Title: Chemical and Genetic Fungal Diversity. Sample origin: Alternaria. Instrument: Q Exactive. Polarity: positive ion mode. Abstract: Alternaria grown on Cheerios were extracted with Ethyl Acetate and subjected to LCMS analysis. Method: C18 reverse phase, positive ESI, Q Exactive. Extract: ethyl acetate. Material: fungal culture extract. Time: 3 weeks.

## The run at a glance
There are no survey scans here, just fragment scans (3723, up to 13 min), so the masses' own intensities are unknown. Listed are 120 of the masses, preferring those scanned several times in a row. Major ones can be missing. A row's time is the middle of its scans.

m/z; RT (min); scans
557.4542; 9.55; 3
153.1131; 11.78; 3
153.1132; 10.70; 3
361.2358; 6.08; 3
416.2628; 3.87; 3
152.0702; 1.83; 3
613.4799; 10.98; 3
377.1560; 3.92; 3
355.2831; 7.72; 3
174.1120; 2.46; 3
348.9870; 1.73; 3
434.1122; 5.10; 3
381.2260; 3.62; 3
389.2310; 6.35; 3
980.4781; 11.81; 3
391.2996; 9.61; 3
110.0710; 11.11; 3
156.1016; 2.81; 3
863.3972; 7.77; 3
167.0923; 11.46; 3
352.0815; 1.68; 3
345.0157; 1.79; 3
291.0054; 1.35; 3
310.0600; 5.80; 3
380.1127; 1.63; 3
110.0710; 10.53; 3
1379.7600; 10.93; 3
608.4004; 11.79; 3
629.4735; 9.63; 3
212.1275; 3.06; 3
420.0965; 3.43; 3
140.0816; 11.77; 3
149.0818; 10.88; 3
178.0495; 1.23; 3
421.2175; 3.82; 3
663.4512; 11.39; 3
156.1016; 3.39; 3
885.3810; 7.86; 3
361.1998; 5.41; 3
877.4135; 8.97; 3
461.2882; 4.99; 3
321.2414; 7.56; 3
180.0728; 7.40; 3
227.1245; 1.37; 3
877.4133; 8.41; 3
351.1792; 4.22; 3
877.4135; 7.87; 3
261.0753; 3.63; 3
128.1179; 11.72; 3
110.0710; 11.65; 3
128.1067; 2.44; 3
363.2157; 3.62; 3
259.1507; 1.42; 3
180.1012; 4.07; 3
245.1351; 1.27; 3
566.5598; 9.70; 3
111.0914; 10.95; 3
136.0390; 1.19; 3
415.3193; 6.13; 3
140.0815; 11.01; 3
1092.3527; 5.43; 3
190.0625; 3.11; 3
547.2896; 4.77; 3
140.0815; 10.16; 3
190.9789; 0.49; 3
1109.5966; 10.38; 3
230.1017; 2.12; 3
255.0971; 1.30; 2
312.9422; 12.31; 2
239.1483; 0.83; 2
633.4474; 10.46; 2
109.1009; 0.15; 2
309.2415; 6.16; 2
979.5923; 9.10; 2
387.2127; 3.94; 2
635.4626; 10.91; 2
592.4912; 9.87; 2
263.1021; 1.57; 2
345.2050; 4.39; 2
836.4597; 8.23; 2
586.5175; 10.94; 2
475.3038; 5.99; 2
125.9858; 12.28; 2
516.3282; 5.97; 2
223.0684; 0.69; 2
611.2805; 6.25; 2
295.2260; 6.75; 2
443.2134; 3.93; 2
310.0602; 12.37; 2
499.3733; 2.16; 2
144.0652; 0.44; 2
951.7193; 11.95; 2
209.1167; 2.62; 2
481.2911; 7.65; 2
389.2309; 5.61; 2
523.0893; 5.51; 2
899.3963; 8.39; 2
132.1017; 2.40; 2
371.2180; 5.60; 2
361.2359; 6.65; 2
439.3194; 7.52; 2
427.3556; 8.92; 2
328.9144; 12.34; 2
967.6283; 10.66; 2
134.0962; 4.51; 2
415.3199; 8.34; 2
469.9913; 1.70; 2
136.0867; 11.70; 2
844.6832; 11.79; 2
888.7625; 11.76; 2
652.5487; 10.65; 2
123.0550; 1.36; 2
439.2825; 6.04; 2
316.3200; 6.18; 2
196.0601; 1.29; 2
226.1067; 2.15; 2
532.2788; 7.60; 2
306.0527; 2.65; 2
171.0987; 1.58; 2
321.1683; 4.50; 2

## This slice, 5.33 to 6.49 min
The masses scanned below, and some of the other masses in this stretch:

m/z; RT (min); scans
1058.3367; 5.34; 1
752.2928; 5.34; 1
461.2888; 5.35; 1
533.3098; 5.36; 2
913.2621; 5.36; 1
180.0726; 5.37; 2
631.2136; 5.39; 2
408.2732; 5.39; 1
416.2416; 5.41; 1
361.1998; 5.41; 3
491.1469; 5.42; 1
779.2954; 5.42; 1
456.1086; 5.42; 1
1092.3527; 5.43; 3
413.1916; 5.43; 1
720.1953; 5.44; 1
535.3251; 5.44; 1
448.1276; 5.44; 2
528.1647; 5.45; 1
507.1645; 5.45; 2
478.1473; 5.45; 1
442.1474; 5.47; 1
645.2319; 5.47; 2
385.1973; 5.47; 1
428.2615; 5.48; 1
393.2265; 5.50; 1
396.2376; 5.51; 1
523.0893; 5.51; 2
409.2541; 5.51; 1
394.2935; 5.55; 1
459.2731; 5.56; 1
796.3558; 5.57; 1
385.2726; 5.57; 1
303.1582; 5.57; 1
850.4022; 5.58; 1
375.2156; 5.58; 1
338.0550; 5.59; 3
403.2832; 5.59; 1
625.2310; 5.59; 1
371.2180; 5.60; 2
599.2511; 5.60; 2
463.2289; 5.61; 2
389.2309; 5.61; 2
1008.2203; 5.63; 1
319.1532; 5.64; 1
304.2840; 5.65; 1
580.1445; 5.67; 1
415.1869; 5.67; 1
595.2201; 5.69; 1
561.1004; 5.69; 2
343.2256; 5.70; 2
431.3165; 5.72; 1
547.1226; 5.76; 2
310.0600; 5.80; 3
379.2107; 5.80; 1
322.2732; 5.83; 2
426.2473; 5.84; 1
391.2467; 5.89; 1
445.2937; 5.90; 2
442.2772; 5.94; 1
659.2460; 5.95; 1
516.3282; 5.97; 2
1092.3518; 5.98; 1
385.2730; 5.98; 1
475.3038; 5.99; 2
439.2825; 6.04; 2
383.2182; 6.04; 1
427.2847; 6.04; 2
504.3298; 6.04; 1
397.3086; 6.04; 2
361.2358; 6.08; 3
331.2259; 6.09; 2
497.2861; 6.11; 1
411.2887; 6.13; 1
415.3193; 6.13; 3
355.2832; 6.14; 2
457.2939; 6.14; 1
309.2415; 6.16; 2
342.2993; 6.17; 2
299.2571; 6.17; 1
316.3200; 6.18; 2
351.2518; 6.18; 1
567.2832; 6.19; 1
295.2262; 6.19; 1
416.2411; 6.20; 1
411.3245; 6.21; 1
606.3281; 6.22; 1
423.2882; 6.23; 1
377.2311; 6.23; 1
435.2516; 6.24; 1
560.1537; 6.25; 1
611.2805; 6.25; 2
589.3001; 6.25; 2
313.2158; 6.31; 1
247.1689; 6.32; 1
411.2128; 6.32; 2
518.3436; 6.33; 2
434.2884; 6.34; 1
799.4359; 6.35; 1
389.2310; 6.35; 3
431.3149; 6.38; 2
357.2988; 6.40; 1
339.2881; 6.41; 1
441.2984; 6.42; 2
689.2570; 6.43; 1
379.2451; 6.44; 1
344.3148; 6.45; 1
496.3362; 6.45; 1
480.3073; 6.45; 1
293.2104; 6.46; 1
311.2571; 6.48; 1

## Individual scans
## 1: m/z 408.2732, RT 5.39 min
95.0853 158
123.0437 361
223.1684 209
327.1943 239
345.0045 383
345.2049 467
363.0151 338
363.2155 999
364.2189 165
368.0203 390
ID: Ion formula probably C23H38NO5+.
Fragment ions:
95.0853: C7H11+
123.0437: C7H7O2+
223.1684: C14H23O2+
327.1943: C21H27O3+
345.2049: C21H29O4+
363.2155: C21H31O5+

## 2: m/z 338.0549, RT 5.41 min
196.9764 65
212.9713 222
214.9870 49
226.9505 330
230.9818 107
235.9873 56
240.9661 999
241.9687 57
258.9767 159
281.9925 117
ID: Reads as inorganic or metal-containing ion.

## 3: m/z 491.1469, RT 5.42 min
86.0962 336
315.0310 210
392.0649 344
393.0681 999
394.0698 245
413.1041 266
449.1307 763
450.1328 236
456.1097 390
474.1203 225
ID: Reads as metal adduct ion.

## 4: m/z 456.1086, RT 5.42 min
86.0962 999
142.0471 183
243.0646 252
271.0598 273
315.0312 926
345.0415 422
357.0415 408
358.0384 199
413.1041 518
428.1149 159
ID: Mass differences fit CO to 428.1149, HNCO to 413.1041. Low-mass fragments fit 86.0962 C5H12N+. Commonly read as 86.0962 (leucine or isoleucine immonium), though other structures fit.

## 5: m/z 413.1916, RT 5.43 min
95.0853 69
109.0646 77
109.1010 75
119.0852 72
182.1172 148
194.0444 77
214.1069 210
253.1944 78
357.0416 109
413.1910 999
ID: Ion formula probably C22H30NaO6+. A better scan would help confirm this.
Fragment ions:
95.0853: C7H11+
109.0646: C7H9O+
109.1010: C8H13+
119.0852: C9H11+
253.1944: C19H25+
413.1910: C22H30NaO6+ precursor

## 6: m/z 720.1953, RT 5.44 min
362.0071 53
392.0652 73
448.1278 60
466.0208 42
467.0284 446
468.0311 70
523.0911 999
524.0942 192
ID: Not annotated.

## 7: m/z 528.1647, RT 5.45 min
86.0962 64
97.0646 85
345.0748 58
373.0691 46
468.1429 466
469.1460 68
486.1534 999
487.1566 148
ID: Ranked ion formulas (unconfirmed): C30H26NO8+ 0.32. Mass differences fit C2H2O to 486.1534, C2H4O2 to 468.1429. Low-mass fragments fit 97.0646 C6H9O+, 86.0962 C5H12N+.

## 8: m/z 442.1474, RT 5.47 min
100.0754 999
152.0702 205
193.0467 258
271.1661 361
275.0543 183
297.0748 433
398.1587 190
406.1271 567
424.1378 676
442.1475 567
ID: Ion formula probably C23H24NO8+.
Fragment ions:
100.0754: C5H10NO+
152.0702: C8H10NO2+
275.0543: C14H11O6+
297.0748: C17H13O5+
398.1587: C22H24NO6+
406.1271: C23H20NO6+
424.1378: C23H22NO7+
442.1475: C23H24NO8+ precursor

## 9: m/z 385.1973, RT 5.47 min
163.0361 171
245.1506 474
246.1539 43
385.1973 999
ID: Likely formula C21H30O5 ([M+Na]+, ion C21H30NaO5+).
Fragment ions:
163.0361: C7H8NaO3+
245.1506: C14H22NaO2+
385.1973: C21H30NaO5+ precursor
Candidates for C21H30O5 [M+Na]+, with the chance of each:
Talarolutin A, CC1CC(=O)C2=C(O1)OC1(C)CCC3C(C)(C)C(O)CC(=O)C3(C)C1C2, p=6%
CC1CC(=O)C2=C(O1)OC1(C)CCC3(O)C(C)(C)CCC(=O)C3(C)C1C2, p=4%
other, p=90%

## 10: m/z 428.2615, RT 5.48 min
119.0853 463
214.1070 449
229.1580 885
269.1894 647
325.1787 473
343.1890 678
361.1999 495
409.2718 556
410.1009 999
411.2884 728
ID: Ion formula probably C22H38NO7+. A better scan would help confirm this.
Fragment ions:
119.0853: C9H11+
214.1070: C10H16NO4+
229.1580: C16H21O+
269.1894: C19H25O+
325.1787: C21H25O3+
343.1890: C21H27O4+
361.1999: C21H29O5+

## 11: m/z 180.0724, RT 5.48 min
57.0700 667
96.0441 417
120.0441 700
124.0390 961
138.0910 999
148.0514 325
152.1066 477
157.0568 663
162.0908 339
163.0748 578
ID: Low-mass fragments fit 96.0441 C5H6NO+.

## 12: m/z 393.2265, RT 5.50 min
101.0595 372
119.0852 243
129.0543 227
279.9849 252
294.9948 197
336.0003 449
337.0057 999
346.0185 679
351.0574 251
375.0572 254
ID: Ion formula C22H33O6+; adduct and structure open. A better scan would help confirm this.

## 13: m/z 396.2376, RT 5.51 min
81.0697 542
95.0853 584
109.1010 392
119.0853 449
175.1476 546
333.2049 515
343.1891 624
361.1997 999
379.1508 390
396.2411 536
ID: Ranked ion formulas (unconfirmed): C21H34NO6+ 0.71. Top candidate: [M+NH4]+ of C21H30O6. Assuming C21H34NO6+: fragments: 361.1997 C21H29O5+, 343.1891 C21H27O4+, 333.2049 C20H29O4+, 175.1476 C13H19+, 119.0853 C9H11+, 109.1010 C8H13+, 95.0853 C7H11+, 81.0697 C6H9+. Mass differences fit H2O + NH3 to 361.1997.

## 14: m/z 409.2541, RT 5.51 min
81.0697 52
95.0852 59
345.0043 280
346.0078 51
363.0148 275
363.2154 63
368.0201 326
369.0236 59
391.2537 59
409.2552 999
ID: Ion formula probably C21H38NaO6+. This ion alone may not settle the call.

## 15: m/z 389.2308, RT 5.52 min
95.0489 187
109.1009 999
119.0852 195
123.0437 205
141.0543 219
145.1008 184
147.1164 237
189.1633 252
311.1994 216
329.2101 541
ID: Likely formula C23H32O5 ([M+H]+, ion C23H33O5+). Class: Prenol lipids.
Fragment ions:
95.0489: C6H7O+
109.1009: C8H13+
119.0852: C9H11+
123.0437: C7H7O2+
141.0543: C7H9O3+
145.1008: C11H13+
147.1164: C11H15+
189.1633: C14H21+
311.1994: C21H27O2+
329.2101: C21H29O3+
Candidates for C23H32O5 [M+H]+, with the chance of each:
Tricycloalternarene b, CC(=O)OCC(C)=CCCC(C)C1=CCC2(C)OC3=C(CC12)C(=O)C(O)CC3, p=11%
CC(=O)OC(C)(C)C=CCC(C)C1=CCC2(C)OC3=C(CC12)C(=O)C(O)CC3 (in silico), p=4%
CC(=O)OCC(C)=CCCC(C)C1=CCC2(C)OC3=C(CC12)C(=O)CCC3O (in silico), p=4%
other, p=81%

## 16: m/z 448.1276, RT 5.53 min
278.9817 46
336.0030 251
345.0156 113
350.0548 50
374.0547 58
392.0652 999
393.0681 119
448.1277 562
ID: Reads as metal adduct ion.

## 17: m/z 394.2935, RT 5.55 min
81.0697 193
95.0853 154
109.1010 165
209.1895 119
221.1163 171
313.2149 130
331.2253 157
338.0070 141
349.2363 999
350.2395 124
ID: Ion formula probably C23H40NO4+.
Fragment ions:
81.0697: C6H9+
95.0853: C7H11+
109.1010: C8H13+
209.1895: C14H25O+
221.1163: C13H17O3+
313.2149: C21H29O2+
331.2253: C21H31O3+
349.2363: C21H33O4+

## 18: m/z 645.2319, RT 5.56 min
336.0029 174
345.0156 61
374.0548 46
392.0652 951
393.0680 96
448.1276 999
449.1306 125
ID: Ion formula probably C33H39O13+. The selected precursor is its M+2 isotope peak.

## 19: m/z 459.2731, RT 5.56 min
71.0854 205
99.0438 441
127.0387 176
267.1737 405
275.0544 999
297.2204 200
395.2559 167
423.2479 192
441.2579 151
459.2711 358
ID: Ion formula probably C27H39O6+.
Fragment ions:
71.0854: C5H11+
99.0438: C5H7O2+
127.0387: C6H7O3+
267.1737: C19H23O+
275.0544: C14H11O6+
297.2204: C21H29O+
395.2559: C26H35O3+
459.2711: C27H39O6+ precursor

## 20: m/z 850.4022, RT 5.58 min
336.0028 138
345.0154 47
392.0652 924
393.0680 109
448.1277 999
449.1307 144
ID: Ion formula probably C46H60NO14+. This ion alone may not settle the call.

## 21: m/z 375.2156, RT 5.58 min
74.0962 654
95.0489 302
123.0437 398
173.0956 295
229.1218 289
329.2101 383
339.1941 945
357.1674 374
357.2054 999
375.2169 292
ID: Likely formula C22H30O5 ([M+H]+, ion C22H31O5+).
Fragment ions:
95.0489: C6H7O+
123.0437: C7H7O2+
173.0956: C12H13O+
229.1218: C15H17O2+
329.2101: C21H29O3+
339.1941: C22H27O3+
357.2054: C22H29O4+
375.2169: C22H31O5+ precursor

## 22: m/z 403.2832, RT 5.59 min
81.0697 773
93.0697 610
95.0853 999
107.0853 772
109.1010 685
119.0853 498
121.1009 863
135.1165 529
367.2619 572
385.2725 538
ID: [M+H]+ of C25H38O4; best candidate, uncertain: terpestacin, CC1=CCC2(C)C(=O)C(O)=C(C(C)CO)C2CC=C(C)C(O)CCC(C)=CCC1.
Fragment ions:
81.0697: C6H9+
93.0697: C7H9+
95.0853: C7H11+
107.0853: C8H11+
109.1010: C8H13+
119.0853: C9H11+
121.1009: C9H13+
135.1165: C10H15+
367.2619: C25H35O2+
385.2725: C25H37O3+
Candidates for C25H38O4 [M+H]+, with the chance of each:
terpestacin, CC1=CCC2(C)C(=O)C(O)=C(C(C)CO)C2CC=C(C)C(O)CCC(C)=CCC1, p=51%
other, p=49%

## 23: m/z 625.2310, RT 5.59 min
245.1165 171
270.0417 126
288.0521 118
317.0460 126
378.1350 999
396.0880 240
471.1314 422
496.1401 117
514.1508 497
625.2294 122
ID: Ranked ion formulas (unconfirmed): C20H42N4O16P+ 0.27.

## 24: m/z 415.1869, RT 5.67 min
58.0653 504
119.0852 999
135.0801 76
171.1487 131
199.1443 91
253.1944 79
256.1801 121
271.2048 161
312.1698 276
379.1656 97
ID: Low-mass fragments fit 171.1487 C9H19N2O+, 135.0801 C9H11O+, 119.0852 C9H11+, 58.0653 C3H8N+.

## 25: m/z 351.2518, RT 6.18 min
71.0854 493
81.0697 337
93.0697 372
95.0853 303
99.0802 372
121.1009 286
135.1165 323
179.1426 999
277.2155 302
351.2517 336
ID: Ion formula C21H35O4+; adduct and structure open.
Fragment ions:
71.0854: C5H11+
81.0697: C6H9+
93.0697: C7H9+
95.0853: C7H11+
99.0802: C6H11O+
121.1009: C9H13+
135.1165: C10H15+
179.1426: C12H19O+
277.2155: C18H29O2+
351.2517: C21H35O4+ precursor

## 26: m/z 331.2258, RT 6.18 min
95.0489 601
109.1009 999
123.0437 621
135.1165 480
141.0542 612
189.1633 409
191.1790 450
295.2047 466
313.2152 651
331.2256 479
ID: Ion formula C21H31O3+; adduct and structure open. Class: Prenol lipids.
Fragment ions:
95.0489: C6H7O+
109.1009: C8H13+
123.0437: C7H7O2+
135.1165: C10H15+
141.0542: C7H9O3+
189.1633: C14H21+
191.1790: C14H23+
295.2047: C21H27O+
313.2152: C21H29O2+
331.2256: C21H31O3+ precursor

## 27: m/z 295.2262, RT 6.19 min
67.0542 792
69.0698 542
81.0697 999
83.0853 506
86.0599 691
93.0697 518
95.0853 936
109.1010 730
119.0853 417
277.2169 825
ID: Ion formula C18H31O3+; adduct and structure open.
Fragment ions:
67.0542: C5H7+
69.0698: C5H9+
81.0697: C6H9+
83.0853: C6H11+
93.0697: C7H9+
95.0853: C7H11+
109.1010: C8H13+
119.0853: C9H11+

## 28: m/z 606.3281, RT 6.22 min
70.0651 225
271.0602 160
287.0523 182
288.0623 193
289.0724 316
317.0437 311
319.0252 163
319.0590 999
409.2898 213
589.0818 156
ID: Ion formula probably C33H44N5O6+. A better scan would help confirm this.
Fragment ions:
70.0651: C4H8N+
287.0523: C13H9N3O5+•
288.0623: C15H12O6+•
289.0724: C18H11NO3+•
319.0590: C19H11O5+
Candidates for C33H40N4O6 [M+NH4]+, with the chance of each:
CC(C)C1NC(=O)C2CCCN2C(=O)C(Cc2ccccc2)NC(=O)C(Cc2ccccc2)OC(=O)C2CCCN2C1=O (in silico), p=12%
other, p=88%

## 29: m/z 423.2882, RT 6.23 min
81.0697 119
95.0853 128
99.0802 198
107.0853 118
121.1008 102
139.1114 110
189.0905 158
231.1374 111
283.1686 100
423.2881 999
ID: Ion formula probably C28H39O3+.
Fragment ions:
81.0697: C6H9+
95.0853: C7H11+
99.0802: C6H11O+
107.0853: C8H11+
121.1008: C9H13+
139.1114: C9H15O+
189.0905: C12H13O2+
231.1374: C15H19O2+
283.1686: C19H23O2+
423.2881: C28H39O3+ precursor

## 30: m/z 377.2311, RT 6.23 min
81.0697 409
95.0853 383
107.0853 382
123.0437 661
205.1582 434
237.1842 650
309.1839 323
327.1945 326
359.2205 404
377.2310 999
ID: Ion formula C22H33O5+; adduct and structure open. Class: Prenol lipids.
Fragment ions:
81.0697: C6H9+
95.0853: C7H11+
107.0853: C8H11+
123.0437: C7H7O2+
205.1582: C14H21O+
237.1842: C15H25O2+
309.1839: C21H25O2+
327.1945: C21H27O3+
359.2205: C22H31O4+
377.2310: C22H33O5+ precursor

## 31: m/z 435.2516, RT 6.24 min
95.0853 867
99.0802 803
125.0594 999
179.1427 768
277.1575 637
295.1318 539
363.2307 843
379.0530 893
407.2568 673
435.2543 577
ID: Ion formula C28H35O4+; adduct and structure open.
Fragment ions:
95.0853: C7H11+
99.0802: C6H11O+
125.0594: C7H9O2+
179.1427: C12H19O+
277.1575: C20H21O+
295.1318: C19H19O3+
363.2307: C25H31O2+
407.2568: C27H35O3+
435.2543: C28H35O4+ precursor

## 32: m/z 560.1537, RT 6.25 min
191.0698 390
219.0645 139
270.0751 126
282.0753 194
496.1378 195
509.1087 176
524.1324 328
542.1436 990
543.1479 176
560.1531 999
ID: Ion formula C30H26NO10+; adduct and structure open. Class: Benzoxazines.
Fragment ions:
191.0698: C11H11O3+
219.0645: C12H11O4+
270.0751: C15H12NO4+
282.0753: C16H12NO4+
496.1378: C29H22NO7+
509.1087: C29H19NO8+•
524.1324: C30H22NO8+
542.1436: C30H24NO9+
560.1531: C30H26NO10+ precursor

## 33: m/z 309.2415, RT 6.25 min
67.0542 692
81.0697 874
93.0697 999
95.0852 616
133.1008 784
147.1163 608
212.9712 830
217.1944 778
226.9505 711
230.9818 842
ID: Ion formula C19H33O3+; adduct and structure open.
Fragment ions:
67.0542: C5H7+
81.0697: C6H9+
93.0697: C7H9+
95.0852: C7H11+
133.1008: C10H13+
147.1163: C11H15+
217.1944: C16H25+

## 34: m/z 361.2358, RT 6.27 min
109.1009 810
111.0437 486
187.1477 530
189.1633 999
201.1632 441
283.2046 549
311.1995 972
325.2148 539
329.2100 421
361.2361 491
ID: Ion formula C22H33O4+; adduct and structure open. Class: Prenol lipids.
Fragment ions:
109.1009: C8H13+
111.0437: C6H7O2+
187.1477: C14H19+
189.1633: C14H21+
201.1632: C15H21+
283.2046: C20H27O+
311.1995: C21H27O2+
325.2148: C22H29O2+
329.2100: C21H29O3+
361.2361: C22H33O4+ precursor

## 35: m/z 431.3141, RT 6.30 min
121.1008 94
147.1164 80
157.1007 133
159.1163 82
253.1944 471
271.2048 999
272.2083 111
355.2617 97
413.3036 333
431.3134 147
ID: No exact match. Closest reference: diosgenin, CC1CCC2(OC1)OC1CC3C4CC=C5CC(O)CCC5(C)C4CCC3(C)C1C2C ([M+H]+ 415.3207), shifted by +15.9949 (+O). Likely C27H42O4, observed as [M+H]+. The formula is firmer than the structure.
Fragment ions:
121.1008: C9H13+
147.1164: C11H15+
157.1007: C12H13+
159.1163: C12H15+
253.1944: C19H25+
271.2048: C19H27O+
431.3134: C27H43O4+ precursor

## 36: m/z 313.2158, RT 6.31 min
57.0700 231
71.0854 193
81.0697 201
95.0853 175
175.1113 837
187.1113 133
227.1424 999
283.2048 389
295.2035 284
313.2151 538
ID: Ion formula C21H29O2+; adduct and structure open.
Fragment ions:
57.0700: C4H9+
71.0854: C5H11+
81.0697: C6H9+
95.0853: C7H11+
175.1113: C12H15O+
187.1113: C13H15O+
227.1424: C16H19O+
283.2048: C20H27O+
313.2151: C21H29O2+ precursor

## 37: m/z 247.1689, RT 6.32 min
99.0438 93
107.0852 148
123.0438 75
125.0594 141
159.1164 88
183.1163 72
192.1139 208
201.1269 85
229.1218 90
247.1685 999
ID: Likely formula C16H22O2 ([M+H]+, ion C16H23O2+).
Fragment ions:
99.0438: C5H7O2+
107.0852: C8H11+
123.0438: C7H7O2+
125.0594: C7H9O2+
159.1164: C12H15+
183.1163: C14H15+
192.1139: C12H16O2+•
201.1269: C14H17O+
247.1685: C16H23O2+ precursor

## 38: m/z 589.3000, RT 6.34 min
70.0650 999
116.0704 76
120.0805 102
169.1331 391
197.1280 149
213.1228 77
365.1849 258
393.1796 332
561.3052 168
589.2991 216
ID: Likely formula C33H40N4O6 ([M+H]+, ion C33H41N4O6+). Class: Peptidomimetics.
Fragment ions:
70.0650: C4H8N+
116.0704: C5H10NO2+
120.0805: C8H10N+
169.1331: C9H17N2O+
197.1280: C10H17N2O2+
213.1228: C10H17N2O3+
365.1849: C22H25N2O3+
393.1796: C23H25N2O4+
561.3052: C32H41N4O5+
589.2991: C33H41N4O6+ precursor
Candidates for C33H40N4O6 [M+H]+, with the chance of each:
CC(C)C1NC(=O)C2CCCN2C(=O)C(Cc2ccccc2)NC(=O)C(Cc2ccccc2)OC(=O)C2CCCN2C1=O (in silico), p=21%
other, p=79%

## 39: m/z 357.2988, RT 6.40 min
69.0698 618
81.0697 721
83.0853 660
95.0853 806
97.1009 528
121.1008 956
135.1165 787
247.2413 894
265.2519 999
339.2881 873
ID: [M+H]+ of MG 18:1, C21H40O4; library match, given at the level the spectrum supports. Double-bond position and branching are not determined. (monoacylglycerol).
Fragment ions:
69.0698: C5H9+
81.0697: C6H9+
83.0853: C6H11+
95.0853: C7H11+
97.1009: C7H13+
121.1008: C9H13+
135.1165: C10H15+
247.2413: C18H31+
265.2519: C18H33O+
339.2881: C21H39O3+

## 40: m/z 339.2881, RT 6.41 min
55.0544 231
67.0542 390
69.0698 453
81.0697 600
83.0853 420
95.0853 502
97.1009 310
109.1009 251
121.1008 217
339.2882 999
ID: Elutes with scan 39, and the two masses fit one molecule, C21H40O4, as [M+H]+ there and [M+H-H2O]+ here. That would make the ion C21H39O3+.
Fragment ions:
55.0544: C4H7+
67.0542: C5H7+
69.0698: C5H9+
81.0697: C6H9+
83.0853: C6H11+
95.0853: C7H11+
97.1009: C7H13+
109.1009: C8H13+
121.1008: C9H13+
339.2882: C21H39O3+ precursor

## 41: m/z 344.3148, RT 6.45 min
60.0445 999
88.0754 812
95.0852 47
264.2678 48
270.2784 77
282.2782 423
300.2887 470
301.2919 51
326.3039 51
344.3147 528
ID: Likely formula C20H41NO3 ([M+H]+, ion C20H42NO3+).
Fragment ions:
60.0445: C2H6NO+
88.0754: C4H10NO+
95.0852: C7H11+
264.2678: C18H34N+
270.2784: C17H36NO+
282.2782: C18H36NO+
300.2887: C18H38NO2+
326.3039: C20H40NO2+
344.3147: C20H42NO3+ precursor
Candidates for C20H41NO3 [M+H]+, with the chance of each:
4-(hydroxymethyl)-2-methyl-6-tetradecyl-1,3-oxazinan-5-ol, CCCCCCCCCCCCCCC1OC(C)NC(CO)C1O, p=39%
other, p=61%

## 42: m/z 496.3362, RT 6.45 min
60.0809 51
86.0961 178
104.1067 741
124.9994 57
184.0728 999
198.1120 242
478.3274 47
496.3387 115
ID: [M+H]+ of LPC 16:0, C24H50NO7P (rule-based lipid annotation). Branching and the place of the chain on the backbone are not determined.
Fragment ions:
60.0809: C3H10N+
86.0961: C5H12N+
104.1067: C5H14NO+
124.9994: C2H6O4P+
184.0728: C5H15NO4P+
198.1120: C10H16NO3+
478.3274: C24H49NO6P+
496.3387: C24H51NO7P+ precursor

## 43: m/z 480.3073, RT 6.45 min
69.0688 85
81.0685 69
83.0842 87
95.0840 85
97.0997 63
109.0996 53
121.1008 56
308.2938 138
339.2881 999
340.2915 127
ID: [M+H]+ of LPE 18:1, C23H46NO7P (rule-based lipid annotation). The chain is known only by its carbons and double bonds.
Fragment ions:
69.0688: C5H9+
121.1008: C9H13+
308.2938: C20H38NO+
339.2881: C21H39O3+

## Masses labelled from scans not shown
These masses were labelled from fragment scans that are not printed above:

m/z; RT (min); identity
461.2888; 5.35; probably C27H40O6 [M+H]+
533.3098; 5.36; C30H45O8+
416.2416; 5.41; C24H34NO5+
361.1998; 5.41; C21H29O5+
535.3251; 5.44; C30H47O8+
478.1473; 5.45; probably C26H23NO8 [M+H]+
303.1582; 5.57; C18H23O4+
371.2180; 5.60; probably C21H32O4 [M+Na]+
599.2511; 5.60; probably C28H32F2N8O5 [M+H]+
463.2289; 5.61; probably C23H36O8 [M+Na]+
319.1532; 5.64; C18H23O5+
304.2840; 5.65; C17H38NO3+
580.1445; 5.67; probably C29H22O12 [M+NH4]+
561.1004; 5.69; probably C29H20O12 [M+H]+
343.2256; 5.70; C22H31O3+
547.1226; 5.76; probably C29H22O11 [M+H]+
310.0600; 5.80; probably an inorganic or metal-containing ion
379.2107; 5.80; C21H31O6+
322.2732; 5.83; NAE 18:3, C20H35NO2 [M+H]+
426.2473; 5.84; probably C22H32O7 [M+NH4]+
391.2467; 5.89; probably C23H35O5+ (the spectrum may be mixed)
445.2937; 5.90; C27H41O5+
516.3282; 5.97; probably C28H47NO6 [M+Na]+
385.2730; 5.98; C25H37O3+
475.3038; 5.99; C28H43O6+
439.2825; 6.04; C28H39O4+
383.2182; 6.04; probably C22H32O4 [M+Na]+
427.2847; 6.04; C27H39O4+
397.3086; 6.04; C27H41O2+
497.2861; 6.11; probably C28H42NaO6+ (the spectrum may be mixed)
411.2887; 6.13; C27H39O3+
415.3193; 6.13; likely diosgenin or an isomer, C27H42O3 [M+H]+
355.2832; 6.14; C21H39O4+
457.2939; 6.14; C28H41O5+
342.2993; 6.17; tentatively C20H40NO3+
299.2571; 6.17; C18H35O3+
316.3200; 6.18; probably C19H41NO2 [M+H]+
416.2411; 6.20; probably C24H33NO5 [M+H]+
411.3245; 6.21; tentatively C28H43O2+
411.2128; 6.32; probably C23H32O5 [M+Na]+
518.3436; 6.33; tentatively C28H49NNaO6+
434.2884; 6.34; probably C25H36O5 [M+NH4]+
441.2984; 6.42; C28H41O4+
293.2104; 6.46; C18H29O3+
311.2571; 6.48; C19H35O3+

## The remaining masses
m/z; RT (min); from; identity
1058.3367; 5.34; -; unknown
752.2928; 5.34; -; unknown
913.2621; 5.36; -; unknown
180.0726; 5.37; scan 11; unknown
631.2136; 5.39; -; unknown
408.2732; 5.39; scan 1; tentatively C23H38NO5+
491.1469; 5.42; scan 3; probably a metal adduct ion
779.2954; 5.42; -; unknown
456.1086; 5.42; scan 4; unknown
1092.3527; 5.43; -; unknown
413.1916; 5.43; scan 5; tentatively C22H30NaO6+
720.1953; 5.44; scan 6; unknown
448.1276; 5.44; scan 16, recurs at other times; probably a metal adduct ion (perhaps background, or a peak's tail)
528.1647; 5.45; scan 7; unknown
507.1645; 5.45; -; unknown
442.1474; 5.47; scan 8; tentatively C23H24NO8+
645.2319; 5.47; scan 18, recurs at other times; perhaps an isotope peak of C33H39O13+ (perhaps background, or a peak's tail)
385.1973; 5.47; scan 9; probably C21H30O5 [M+Na]+
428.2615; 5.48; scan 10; tentatively C22H38NO7+
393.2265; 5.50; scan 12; probably C22H33O6+
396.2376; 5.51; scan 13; unknown
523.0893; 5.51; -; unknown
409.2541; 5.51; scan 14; tentatively C21H38NaO6+
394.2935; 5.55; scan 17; tentatively C23H40NO4+
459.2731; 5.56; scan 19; tentatively C27H39O6+
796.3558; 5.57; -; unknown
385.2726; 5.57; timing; probably [M+H-H2O]+ of the molecule that gives 403.2832 (tentatively terpestacin)
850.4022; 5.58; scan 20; tentatively C46H60NO14+
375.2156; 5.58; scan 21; probably C22H30O5 [M+H]+
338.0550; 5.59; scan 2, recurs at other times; probably an inorganic or metal-containing ion (perhaps background, or a peak's tail)
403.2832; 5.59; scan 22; tentatively terpestacin, C25H38O4 [M+H]+
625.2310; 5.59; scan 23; unknown
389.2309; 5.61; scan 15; probably C23H32O5 [M+H]+
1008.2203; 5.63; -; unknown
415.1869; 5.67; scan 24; unknown
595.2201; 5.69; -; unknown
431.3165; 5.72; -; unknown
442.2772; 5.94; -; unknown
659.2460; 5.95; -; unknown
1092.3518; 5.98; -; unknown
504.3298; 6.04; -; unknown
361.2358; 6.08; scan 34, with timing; probably [M+H]+ of the molecule that gives 383.2182 (C22H32O4)
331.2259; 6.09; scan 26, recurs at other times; C21H31O3+ (perhaps background, or a peak's tail)
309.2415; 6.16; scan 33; C19H33O3+
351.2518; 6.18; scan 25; C21H35O4+
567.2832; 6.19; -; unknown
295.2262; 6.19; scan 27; C18H31O3+
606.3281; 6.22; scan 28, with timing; probably [M+NH4]+ of the molecule that gives 589.3001 (C33H40N4O6)
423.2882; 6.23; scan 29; tentatively C28H39O3+
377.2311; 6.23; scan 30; C22H33O5+
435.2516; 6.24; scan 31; C28H35O4+
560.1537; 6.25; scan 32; C30H26NO10+
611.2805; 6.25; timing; probably [M+Na]+ of the molecule that gives 589.3001 (C33H40N4O6)
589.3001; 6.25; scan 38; probably C33H40N4O6 [M+H]+
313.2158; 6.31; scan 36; C21H29O2+
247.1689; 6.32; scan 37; probably C16H22O2 [M+H]+
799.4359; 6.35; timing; probably [2M+Na]+ of the molecule that gives 411.2128 (C23H32O5)
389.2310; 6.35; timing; probably [M+H]+ of the molecule that gives 411.2128 (C23H32O5)
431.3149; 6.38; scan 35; probably C27H42O4 [M+H]+
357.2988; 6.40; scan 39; putatively MG 18:1, C21H40O4 [M+H]+
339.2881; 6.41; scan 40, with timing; probably [M+H-H2O]+ of the molecule that gives 357.2988 (putatively MG 18:1)
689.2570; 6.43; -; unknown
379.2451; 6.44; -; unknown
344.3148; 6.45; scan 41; probably C20H41NO3 [M+H]+
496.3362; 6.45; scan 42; LPC 16:0, C24H50NO7P [M+H]+
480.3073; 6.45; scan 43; LPE 18:1, C23H46NO7P [M+H]+

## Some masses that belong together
- At 5.59 min, 2 masses probably come from one molecule, tentatively terpestacin (C25H38O4): 403.2832 [M+H]+ and 385.2726 [M+H-H2O]+.
- At 6.04 min, 2 masses probably come from one molecule, C22H32O4: 383.2182 [M+Na]+ and 361.2358 [M+H]+.
- At 6.25 min, 3 masses probably come from one molecule, C33H40N4O6: 589.3001 [M+H]+, 611.2805 [M+Na]+ and 606.3281 [M+NH4]+.
- At 6.32 min, 3 masses probably come from one molecule, C23H32O5: 411.2128 [M+Na]+, 389.2310 [M+H]+ and 799.4359 [2M+Na]+.
- At 6.40 min, 2 masses probably come from one molecule, putatively MG 18:1 (C21H40O4): 357.2988 [M+H]+ and 339.2881 [M+H-H2O]+.